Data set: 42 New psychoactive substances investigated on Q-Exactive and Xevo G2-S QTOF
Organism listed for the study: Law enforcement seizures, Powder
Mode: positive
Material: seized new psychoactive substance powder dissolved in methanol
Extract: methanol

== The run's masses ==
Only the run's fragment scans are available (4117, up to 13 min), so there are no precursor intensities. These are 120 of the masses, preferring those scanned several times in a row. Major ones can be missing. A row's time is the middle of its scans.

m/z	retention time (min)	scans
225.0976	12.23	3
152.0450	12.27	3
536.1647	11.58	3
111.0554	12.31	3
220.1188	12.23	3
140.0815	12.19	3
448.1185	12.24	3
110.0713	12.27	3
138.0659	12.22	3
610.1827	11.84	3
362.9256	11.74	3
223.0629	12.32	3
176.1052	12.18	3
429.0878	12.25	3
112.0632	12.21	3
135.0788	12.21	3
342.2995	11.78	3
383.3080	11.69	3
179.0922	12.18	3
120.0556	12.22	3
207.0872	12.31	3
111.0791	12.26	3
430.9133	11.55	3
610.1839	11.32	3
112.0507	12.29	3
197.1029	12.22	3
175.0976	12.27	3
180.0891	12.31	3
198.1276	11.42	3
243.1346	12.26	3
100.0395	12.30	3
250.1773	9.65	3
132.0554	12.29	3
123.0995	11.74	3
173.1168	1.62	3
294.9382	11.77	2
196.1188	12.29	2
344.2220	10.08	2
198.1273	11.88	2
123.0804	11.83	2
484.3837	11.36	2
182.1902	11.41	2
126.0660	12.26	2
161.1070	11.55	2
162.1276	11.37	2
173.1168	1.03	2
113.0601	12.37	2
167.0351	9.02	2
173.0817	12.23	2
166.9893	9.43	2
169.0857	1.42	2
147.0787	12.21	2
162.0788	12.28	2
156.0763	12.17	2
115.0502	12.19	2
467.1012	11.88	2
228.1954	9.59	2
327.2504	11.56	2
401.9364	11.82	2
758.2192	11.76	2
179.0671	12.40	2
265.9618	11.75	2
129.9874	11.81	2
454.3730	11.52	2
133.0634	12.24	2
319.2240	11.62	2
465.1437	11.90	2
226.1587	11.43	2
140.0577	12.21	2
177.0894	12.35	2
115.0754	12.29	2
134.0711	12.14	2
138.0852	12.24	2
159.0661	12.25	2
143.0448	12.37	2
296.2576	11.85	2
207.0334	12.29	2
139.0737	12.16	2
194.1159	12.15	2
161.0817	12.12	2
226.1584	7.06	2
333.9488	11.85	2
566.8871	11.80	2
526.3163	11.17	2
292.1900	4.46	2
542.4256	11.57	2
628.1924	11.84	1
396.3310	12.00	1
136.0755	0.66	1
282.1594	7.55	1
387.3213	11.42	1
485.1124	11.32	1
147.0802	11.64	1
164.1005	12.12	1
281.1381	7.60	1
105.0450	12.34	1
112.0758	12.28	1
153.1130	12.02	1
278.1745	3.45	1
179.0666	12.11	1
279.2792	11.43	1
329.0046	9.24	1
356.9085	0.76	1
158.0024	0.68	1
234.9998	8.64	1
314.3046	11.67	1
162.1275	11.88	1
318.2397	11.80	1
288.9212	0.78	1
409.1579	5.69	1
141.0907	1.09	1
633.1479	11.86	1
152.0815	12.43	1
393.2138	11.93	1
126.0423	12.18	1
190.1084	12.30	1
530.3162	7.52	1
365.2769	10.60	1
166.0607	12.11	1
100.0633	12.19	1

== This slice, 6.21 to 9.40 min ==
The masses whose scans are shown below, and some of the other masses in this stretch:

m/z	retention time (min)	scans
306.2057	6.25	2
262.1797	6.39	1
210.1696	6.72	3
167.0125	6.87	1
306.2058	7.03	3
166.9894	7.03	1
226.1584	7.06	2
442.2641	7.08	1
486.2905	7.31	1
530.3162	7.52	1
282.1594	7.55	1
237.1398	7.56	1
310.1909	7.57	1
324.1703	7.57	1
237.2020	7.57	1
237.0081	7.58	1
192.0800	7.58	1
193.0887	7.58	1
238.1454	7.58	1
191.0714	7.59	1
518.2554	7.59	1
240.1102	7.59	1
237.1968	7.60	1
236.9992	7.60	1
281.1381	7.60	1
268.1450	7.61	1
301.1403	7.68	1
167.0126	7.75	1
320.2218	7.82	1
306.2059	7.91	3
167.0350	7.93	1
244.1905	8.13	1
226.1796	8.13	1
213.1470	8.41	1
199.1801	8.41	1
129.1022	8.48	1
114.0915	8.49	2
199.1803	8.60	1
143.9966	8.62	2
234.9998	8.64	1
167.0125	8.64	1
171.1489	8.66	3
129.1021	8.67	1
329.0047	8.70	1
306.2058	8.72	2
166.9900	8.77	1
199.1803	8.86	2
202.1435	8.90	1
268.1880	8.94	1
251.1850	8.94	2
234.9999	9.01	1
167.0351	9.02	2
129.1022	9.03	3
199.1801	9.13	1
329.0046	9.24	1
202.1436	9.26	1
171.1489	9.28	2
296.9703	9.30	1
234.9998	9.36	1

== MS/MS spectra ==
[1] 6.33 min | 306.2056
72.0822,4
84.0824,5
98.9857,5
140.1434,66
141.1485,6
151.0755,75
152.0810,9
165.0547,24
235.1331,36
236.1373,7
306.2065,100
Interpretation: [M+H]+ of C18H27NO3; best candidate, uncertain: 1-(3,4-dimethoxyphenyl)-2-pyrrolidin-1-ylhexan-1-one, CCCCC(C(=O)c1ccc(OC)c(OC)c1)N1CCCC1.
Possible structures for C18H27NO3 [M+H]+ (probability):
1-(3,4-dimethoxyphenyl)-2-pyrrolidin-1-ylhexan-1-one, CCCCC(C(=O)c1ccc(OC)c(OC)c1)N1CCCC1 (65%)
COc1ccc(C(=O)C(CC(C)C)N2CCCC2)cc1OC (in silico) (3%)
none of these (32%)
Peaks:
306.2065: C18H28NO3+ (precursor)
235.1331: C14H19O3+ (loss of C4H9N)
165.0547: C9H9O3+ (loss of C9H19N)
151.0755: C9H11O2+ (loss of C9H17NO)
140.1434: C9H18N+ (loss of C9H10O3)

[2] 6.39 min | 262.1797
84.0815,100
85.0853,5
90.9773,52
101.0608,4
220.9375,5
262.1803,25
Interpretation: C16H24NO2+; most likely C16H23NO2 as [M+H]+. No structure assigned.
Peaks:
262.1803: C16H24NO2+ (precursor)
101.0608: C5H9O2+ (loss of C11H15N)
84.0815: C5H10N+ (loss of C11H14O2)

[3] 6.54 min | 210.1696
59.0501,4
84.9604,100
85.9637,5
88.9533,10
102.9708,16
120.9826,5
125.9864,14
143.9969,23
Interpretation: Best ion formula, uncertain: C9H24NO4+. This spectrum alone may not be enough to confirm it. Some main peaks are unassigned, so the spectrum may be mixed.

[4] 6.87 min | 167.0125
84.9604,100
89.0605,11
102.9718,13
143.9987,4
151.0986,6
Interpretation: Likely inorganic or metal-containing ion.

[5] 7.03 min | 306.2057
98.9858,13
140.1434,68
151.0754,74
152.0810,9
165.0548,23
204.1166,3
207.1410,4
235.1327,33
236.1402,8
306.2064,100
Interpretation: [M+H]+ of C18H27NO3; best candidate, uncertain: 1-(3,4-dimethoxyphenyl)-2-pyrrolidin-1-ylhexan-1-one, CCCCC(C(=O)c1ccc(OC)c(OC)c1)N1CCCC1.
Possible structures for C18H27NO3 [M+H]+ (probability):
1-(3,4-dimethoxyphenyl)-2-pyrrolidin-1-ylhexan-1-one, CCCCC(C(=O)c1ccc(OC)c(OC)c1)N1CCCC1 (65%)
COc1ccc(C(=O)C(CC(C)C)N2CCCC2)cc1OC (in silico) (3%)
none of these (32%)
Peaks:
306.2064: C18H28NO3+ (precursor)
236.1402: C14H20O3+•
235.1327: C14H19O3+ (loss of C4H9N)
165.0548: C9H9O3+ (loss of C9H19N)
151.0754: C9H11O2+ (loss of C9H17NO)
140.1434: C9H18N+ (loss of C9H10O3)

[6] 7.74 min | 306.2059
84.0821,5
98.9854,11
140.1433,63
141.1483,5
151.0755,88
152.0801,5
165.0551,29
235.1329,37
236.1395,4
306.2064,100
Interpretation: [M+H]+ of C18H27NO3; best candidate, uncertain: 1-(3,4-dimethoxyphenyl)-2-pyrrolidin-1-ylhexan-1-one, CCCCC(C(=O)c1ccc(OC)c(OC)c1)N1CCCC1.
Possible structures for C18H27NO3 [M+H]+ (probability):
1-(3,4-dimethoxyphenyl)-2-pyrrolidin-1-ylhexan-1-one, CCCCC(C(=O)c1ccc(OC)c(OC)c1)N1CCCC1 (65%)
COc1ccc(C(=O)C(CC(C)C)N2CCCC2)cc1OC (in silico) (3%)
none of these (32%)
Peaks:
306.2064: C18H28NO3+ (precursor)
235.1329: C14H19O3+ (loss of C4H9N)
165.0551: C9H9O3+ (loss of C9H19N)
151.0755: C9H11O2+ (loss of C9H17NO)
140.1433: C9H18N+ (loss of C9H10O3)

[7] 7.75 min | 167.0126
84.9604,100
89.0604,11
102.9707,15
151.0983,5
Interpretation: Likely inorganic or metal-containing ion.

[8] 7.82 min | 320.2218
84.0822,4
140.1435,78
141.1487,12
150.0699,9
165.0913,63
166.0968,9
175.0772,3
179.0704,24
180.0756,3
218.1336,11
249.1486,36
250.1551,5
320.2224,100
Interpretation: Best ion formula, uncertain: C19H30NO3+.
Peaks:
320.2224: C19H30NO3+ (precursor)
249.1486: C15H21O3+ (loss of C4H9N)
179.0704: C10H11O3+ (loss of C9H19N)
165.0913: C10H13O2+ (loss of C9H17NO)
140.1435: C9H18N+ (loss of C10H12O3)

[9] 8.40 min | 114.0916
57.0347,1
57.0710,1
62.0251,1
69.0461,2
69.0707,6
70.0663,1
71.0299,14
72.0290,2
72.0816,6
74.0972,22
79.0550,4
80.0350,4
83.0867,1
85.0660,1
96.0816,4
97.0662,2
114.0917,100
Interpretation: C6H12NO+; most likely C6H11NO as [M+H]+. No structure assigned.
Possible structures for C6H11NO [M+H]+ (probability):
Caprolactam, OC1=NCCCCC1 (39%)
azepan-4-one, O=C1CCCNCC1 (3%)
2-Acetylpyrrolidine, CC(=O)C1CCCN1 (3%)
none of these (55%)
Peaks:
114.0917: C6H12NO+ (precursor)
96.0816: C6H10N+ (loss of H2O)
79.0550: C6H7+ (loss of H2O + NH3)
72.0816: C4H10N+ (loss of C2H2O)
69.0707: C5H9+ (loss of CH3NO)

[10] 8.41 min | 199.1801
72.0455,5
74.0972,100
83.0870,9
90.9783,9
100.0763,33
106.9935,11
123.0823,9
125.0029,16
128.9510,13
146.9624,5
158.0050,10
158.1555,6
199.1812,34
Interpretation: C11H23N2O+; most likely C11H22N2O as [M+H]+. No structure assigned.
Possible structures for C11H22N2O [M+H]+ (probability):
3-cyclohexyl-1,1-diethylurea, CCN(CC)C(=O)NC1CCCCC1 (45%)
none of these (55%)
Peaks:
199.1812: C11H23N2O+ (precursor)
100.0763: C5H10NO+ (loss of C6H13N)
74.0972: C4H12N+ (loss of C7H11NO)
72.0455: C3H6NO+ (loss of C8H17N)

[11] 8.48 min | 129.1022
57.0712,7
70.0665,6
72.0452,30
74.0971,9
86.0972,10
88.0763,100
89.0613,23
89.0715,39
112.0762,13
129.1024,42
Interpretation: The ion is C6H13N2O+.
Peaks:
129.1024: C6H13N2O+ (precursor)
112.0762: C6H10NO+ (loss of NH3)
89.0715: C3H9N2O+ (loss of C3H4)
88.0763: C4H10NO+ (loss of C2H3N)
86.0972: C5H12N+ (loss of HNCO)
74.0971: C4H12N+ (loss of C2HNO)
72.0452: C3H6NO+ (loss of C3H7N)

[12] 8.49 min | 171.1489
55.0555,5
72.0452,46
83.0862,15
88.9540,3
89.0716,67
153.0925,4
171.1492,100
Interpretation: C9H19N2O+; most likely C9H18N2O as [M+H]+. No structure assigned.
Possible structures for C9H18N2O [M+H]+ (probability):
3-Cyclohexyl-1,1-dimethylurea, CN(C)C(=O)NC1CCCCC1 (50%)
none of these (50%)
Peaks:
171.1492: C9H19N2O+ (precursor)
89.0716: C3H9N2O+ (loss of C6H10)
83.0862: C6H11+ (loss of C3H8N2O)
72.0452: C3H6NO+ (loss of C6H13N)

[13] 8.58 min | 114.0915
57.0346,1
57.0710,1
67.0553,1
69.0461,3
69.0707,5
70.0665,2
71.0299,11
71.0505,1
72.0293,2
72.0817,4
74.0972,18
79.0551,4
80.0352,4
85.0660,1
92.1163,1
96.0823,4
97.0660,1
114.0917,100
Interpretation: C6H12NO+; most likely C6H11NO as [M+H]+. No structure assigned.
Possible structures for C6H11NO [M+H]+ (probability):
Caprolactam, OC1=NCCCCC1 (39%)
azepan-4-one, O=C1CCCNCC1 (3%)
2-Acetylpyrrolidine, CC(=O)C1CCCN1 (3%)
none of these (55%)
Peaks:
114.0917: C6H12NO+ (precursor)
85.0660: C5H9O+ (loss of CH3N)
79.0551: C6H7+ (loss of H2O + NH3)
72.0817: C4H10N+ (loss of C2H2O)
69.0707: C5H9+ (loss of CH3NO)
67.0553: C5H7+ (loss of CH5NO)
57.0710: C4H9+ (loss of C2H3NO)

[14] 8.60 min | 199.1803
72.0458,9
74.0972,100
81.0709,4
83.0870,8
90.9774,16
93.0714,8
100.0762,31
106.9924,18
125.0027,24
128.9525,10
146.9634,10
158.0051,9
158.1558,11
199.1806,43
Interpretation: C11H23N2O+; most likely C11H22N2O as [M+H]+. No structure assigned. Likely class: Organic carbonic acids and derivatives.
Possible structures for C11H22N2O [M+H]+ (probability):
3-cyclohexyl-1,1-diethylurea, CCN(CC)C(=O)NC1CCCCC1 (36%)
none of these (64%)
Peaks:
199.1806: C11H23N2O+ (precursor)
100.0762: C5H10NO+ (loss of C6H13N)
81.0709: C6H9+ (loss of C5H14N2O)
74.0972: C4H12N+ (loss of C7H11NO)

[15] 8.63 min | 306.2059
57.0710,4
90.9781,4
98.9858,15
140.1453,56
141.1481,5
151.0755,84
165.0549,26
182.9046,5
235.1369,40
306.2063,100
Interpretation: The ion is C18H28NO3+.

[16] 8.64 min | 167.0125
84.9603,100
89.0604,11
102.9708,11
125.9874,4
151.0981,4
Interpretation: Likely inorganic or metal-containing ion.

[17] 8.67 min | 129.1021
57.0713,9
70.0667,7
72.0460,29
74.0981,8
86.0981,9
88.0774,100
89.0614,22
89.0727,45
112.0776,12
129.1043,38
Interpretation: Best ion formula, uncertain: C6H13N2O+. This spectrum alone may not be enough to confirm it. Some main peaks are unassigned, so the spectrum may be mixed.

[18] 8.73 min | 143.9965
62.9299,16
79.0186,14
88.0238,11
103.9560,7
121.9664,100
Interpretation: Likely inorganic or metal-containing ion.

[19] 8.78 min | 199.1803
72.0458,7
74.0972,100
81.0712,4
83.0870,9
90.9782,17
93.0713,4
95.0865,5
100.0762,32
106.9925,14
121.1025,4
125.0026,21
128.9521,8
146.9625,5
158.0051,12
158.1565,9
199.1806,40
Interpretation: C11H23N2O+; most likely C11H22N2O as [M+H]+. No structure assigned. Likely class: Organic carbonic acids and derivatives.
Possible structures for C11H22N2O [M+H]+ (probability):
3-cyclohexyl-1,1-diethylurea, CCN(CC)C(=O)NC1CCCCC1 (36%)
none of these (64%)
Peaks:
199.1806: C11H23N2O+ (precursor)
100.0762: C5H10NO+ (loss of C6H13N)
95.0865: C7H11+ (loss of C4H12N2O)
74.0972: C4H12N+ (loss of C7H11NO)

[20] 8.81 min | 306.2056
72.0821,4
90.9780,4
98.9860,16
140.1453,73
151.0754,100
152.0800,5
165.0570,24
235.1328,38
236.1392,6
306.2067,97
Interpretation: The ion is C18H28NO3+.
Peaks:
306.2067: C18H28NO3+ (precursor)
235.1328: C14H19O3+ (loss of C4H9N)
151.0754: C9H11O2+ (loss of C9H17NO)

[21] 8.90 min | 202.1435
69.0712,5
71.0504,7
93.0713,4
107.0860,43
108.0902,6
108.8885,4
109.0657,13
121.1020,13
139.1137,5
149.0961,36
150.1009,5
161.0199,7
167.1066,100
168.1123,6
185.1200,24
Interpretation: C10H20NO3+; most likely C10H16O3 as [M+NH4]+. No structure assigned. Likely class: Lactones.
Possible structures for C10H16O3 [M+NH4]+ (probability):
CC(=O)CCCCC1CCC(=O)O1 (in silico) (17%)
CC(=O)CCC1CC(=O)OC1(C)C (3%)
6,6-dimethyl-5-(2-oxopropyl)oxan-2-one, CC(=O)CC1CCC(=O)OC1(C)C (3%)
none of these (77%)
Peaks:
167.1066: C10H15O2+ (loss of H2O + NH3)
149.0961: C10H13O+ (loss of 2 H2O + NH3)
121.1020: C9H13+
109.0657: C7H9O+
107.0860: C8H11+

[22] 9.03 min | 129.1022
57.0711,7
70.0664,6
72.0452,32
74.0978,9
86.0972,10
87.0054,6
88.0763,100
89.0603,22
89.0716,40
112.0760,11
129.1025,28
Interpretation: The ion is C6H13N2O+.
Peaks:
129.1025: C6H13N2O+ (precursor)
112.0760: C6H10NO+ (loss of NH3)
89.0716: C3H9N2O+ (loss of C3H4)
88.0763: C4H10NO+ (loss of C2H3N)
86.0972: C5H12N+ (loss of HNCO)
72.0452: C3H6NO+ (loss of C3H7N)

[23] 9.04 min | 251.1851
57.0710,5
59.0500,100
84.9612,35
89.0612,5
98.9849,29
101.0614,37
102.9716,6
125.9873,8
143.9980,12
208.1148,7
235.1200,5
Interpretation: Best ion formula, uncertain: C12H27O5+. This spectrum alone may not be enough to confirm it.

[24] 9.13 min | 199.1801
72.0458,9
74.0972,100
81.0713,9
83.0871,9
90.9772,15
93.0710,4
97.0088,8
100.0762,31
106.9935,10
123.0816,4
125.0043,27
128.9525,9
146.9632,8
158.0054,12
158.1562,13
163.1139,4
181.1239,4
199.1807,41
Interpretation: C11H23N2O+; most likely C11H22N2O as [M+H]+. No structure assigned.
Possible structures for C11H22N2O [M+H]+ (probability):
3-cyclohexyl-1,1-diethylurea, CCN(CC)C(=O)NC1CCCCC1 (36%)
none of these (64%)
Peaks:
199.1807: C11H23N2O+ (precursor)
100.0762: C5H10NO+ (loss of C6H13N)
93.0710: C7H9+
74.0972: C4H12N+ (loss of C7H11NO)

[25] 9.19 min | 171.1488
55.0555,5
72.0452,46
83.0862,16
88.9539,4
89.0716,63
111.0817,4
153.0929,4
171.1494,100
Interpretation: C9H19N2O+; most likely C9H18N2O as [M+H]+. No structure assigned.
Possible structures for C9H18N2O [M+H]+ (probability):
3-Cyclohexyl-1,1-dimethylurea, CN(C)C(=O)NC1CCCCC1 (50%)
none of these (50%)
Peaks:
171.1494: C9H19N2O+ (precursor)
111.0817: C7H11O+ (loss of C2H8N2)
89.0716: C3H9N2O+ (loss of C6H10)
83.0862: C6H11+ (loss of C3H8N2O)
72.0452: C3H6NO+ (loss of C6H13N)

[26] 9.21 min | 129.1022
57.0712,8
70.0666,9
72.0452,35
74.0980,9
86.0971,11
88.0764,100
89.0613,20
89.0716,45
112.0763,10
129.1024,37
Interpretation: The ion is C6H13N2O+.
Peaks:
129.1024: C6H13N2O+ (precursor)
112.0763: C6H10NO+ (loss of NH3)
89.0716: C3H9N2O+ (loss of C3H4)
88.0764: C4H10NO+ (loss of C2H3N)
86.0971: C5H12N+ (loss of HNCO)
72.0452: C3H6NO+ (loss of C3H7N)

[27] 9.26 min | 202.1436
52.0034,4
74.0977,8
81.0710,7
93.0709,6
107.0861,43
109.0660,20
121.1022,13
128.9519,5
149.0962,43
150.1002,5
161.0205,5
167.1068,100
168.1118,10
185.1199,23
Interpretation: C10H20NO3+; most likely C10H16O3 as [M+NH4]+. No structure assigned. Likely class: Lactones.
Possible structures for C10H16O3 [M+NH4]+ (probability):
CC(=O)CCCCC1CCC(=O)O1 (in silico) (17%)
CC(=O)CCC1CC(=O)OC1(C)C (3%)
6,6-dimethyl-5-(2-oxopropyl)oxan-2-one, CC(=O)CC1CCC(=O)OC1(C)C (3%)
none of these (77%)
Peaks:
167.1068: C10H15O2+ (loss of H2O + NH3)
149.0962: C10H13O+ (loss of 2 H2O + NH3)
121.1022: C9H13+
109.0660: C7H9O+
107.0861: C8H11+
93.0709: C7H9+
81.0710: C6H9+ (loss of C4H11NO3)

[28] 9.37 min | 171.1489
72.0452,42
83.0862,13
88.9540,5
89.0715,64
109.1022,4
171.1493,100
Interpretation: C9H19N2O+; most likely C9H18N2O as [M+H]+. No structure assigned.
Possible structures for C9H18N2O [M+H]+ (probability):
3-Cyclohexyl-1,1-dimethylurea, CN(C)C(=O)NC1CCCCC1 (50%)
none of these (50%)
Peaks:
171.1493: C9H19N2O+ (precursor)
109.1022: C8H13+ (loss of CH6N2O)
89.0715: C3H9N2O+ (loss of C6H10)
83.0862: C6H11+ (loss of C3H8N2O)
72.0452: C3H6NO+ (loss of C6H13N)

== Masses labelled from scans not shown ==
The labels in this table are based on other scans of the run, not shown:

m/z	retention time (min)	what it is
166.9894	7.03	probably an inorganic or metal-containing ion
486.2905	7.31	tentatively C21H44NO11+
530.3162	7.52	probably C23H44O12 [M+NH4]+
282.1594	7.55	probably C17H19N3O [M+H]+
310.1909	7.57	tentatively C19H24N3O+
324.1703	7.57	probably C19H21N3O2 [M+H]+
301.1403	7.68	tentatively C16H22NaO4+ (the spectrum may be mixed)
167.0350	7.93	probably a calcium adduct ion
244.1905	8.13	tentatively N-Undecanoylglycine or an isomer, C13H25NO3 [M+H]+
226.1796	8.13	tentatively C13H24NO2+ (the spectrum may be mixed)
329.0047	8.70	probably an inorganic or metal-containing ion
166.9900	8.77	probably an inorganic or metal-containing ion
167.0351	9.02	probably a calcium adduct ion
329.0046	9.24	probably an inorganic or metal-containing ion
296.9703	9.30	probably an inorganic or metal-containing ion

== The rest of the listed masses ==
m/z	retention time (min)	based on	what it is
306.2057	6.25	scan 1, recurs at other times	tentatively 1-(3,4-dimethoxyphenyl)-2-pyrrolidin-1-ylhexan-1-one, C18H27NO3 [M+H]+ (perhaps background, or a peak's tail)
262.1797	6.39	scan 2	probably C16H23NO2 [M+H]+
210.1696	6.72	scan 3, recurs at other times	tentatively C9H24NO4+ (the spectrum may be mixed) (perhaps background, or a peak's tail)
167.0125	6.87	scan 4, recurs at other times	probably an inorganic or metal-containing ion (perhaps background, or a peak's tail)
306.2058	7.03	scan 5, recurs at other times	tentatively 1-(3,4-dimethoxyphenyl)-2-pyrrolidin-1-ylhexan-1-one, C18H27NO3 [M+H]+ (perhaps background, or a peak's tail)
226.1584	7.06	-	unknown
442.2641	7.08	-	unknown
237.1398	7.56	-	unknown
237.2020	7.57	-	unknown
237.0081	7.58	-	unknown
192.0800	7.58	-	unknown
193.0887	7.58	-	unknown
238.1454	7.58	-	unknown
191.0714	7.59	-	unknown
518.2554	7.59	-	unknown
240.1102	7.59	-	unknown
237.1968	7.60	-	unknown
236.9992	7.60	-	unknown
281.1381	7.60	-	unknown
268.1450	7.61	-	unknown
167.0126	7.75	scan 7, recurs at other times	probably an inorganic or metal-containing ion (perhaps background, or a peak's tail)
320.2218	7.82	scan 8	tentatively C19H30NO3+
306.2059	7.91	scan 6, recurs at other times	tentatively 1-(3,4-dimethoxyphenyl)-2-pyrrolidin-1-ylhexan-1-one, C18H27NO3 [M+H]+ (perhaps background, or a peak's tail)
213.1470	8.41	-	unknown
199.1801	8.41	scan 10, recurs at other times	probably C11H22N2O [M+H]+ (perhaps background, or a peak's tail)
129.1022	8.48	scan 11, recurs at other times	C6H13N2O+ (perhaps background, or a peak's tail)
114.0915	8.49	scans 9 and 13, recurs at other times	probably C6H11NO [M+H]+ (perhaps background, or a peak's tail)
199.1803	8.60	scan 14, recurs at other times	probably C11H22N2O [M+H]+ (perhaps background, or a peak's tail)
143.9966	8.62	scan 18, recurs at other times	probably an inorganic or metal-containing ion (perhaps background, or a peak's tail)
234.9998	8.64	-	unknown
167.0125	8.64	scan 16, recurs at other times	probably an inorganic or metal-containing ion (perhaps background, or a peak's tail)
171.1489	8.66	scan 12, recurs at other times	probably C9H18N2O [M+H]+ (perhaps background, or a peak's tail)
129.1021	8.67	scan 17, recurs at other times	tentatively C6H13N2O+ (the spectrum may be mixed) (perhaps background, or a peak's tail)
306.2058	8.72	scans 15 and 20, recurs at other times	probably C18H28NO3+ (perhaps background, or a peak's tail)
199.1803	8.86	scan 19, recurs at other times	probably C11H22N2O [M+H]+ (perhaps background, or a peak's tail)
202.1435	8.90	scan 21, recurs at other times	probably C10H16O3 [M+NH4]+ (perhaps background, or a peak's tail)
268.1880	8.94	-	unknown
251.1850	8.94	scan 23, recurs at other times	tentatively C12H27O5+ (perhaps background, or a peak's tail)
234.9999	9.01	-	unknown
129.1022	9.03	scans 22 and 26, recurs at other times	C6H13N2O+ (perhaps background, or a peak's tail)
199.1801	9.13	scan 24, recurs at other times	probably C11H22N2O [M+H]+ (perhaps background, or a peak's tail)
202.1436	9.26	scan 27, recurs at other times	probably C10H16O3 [M+NH4]+ (perhaps background, or a peak's tail)
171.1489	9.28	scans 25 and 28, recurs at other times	probably C9H18N2O [M+H]+ (perhaps background, or a peak's tail)
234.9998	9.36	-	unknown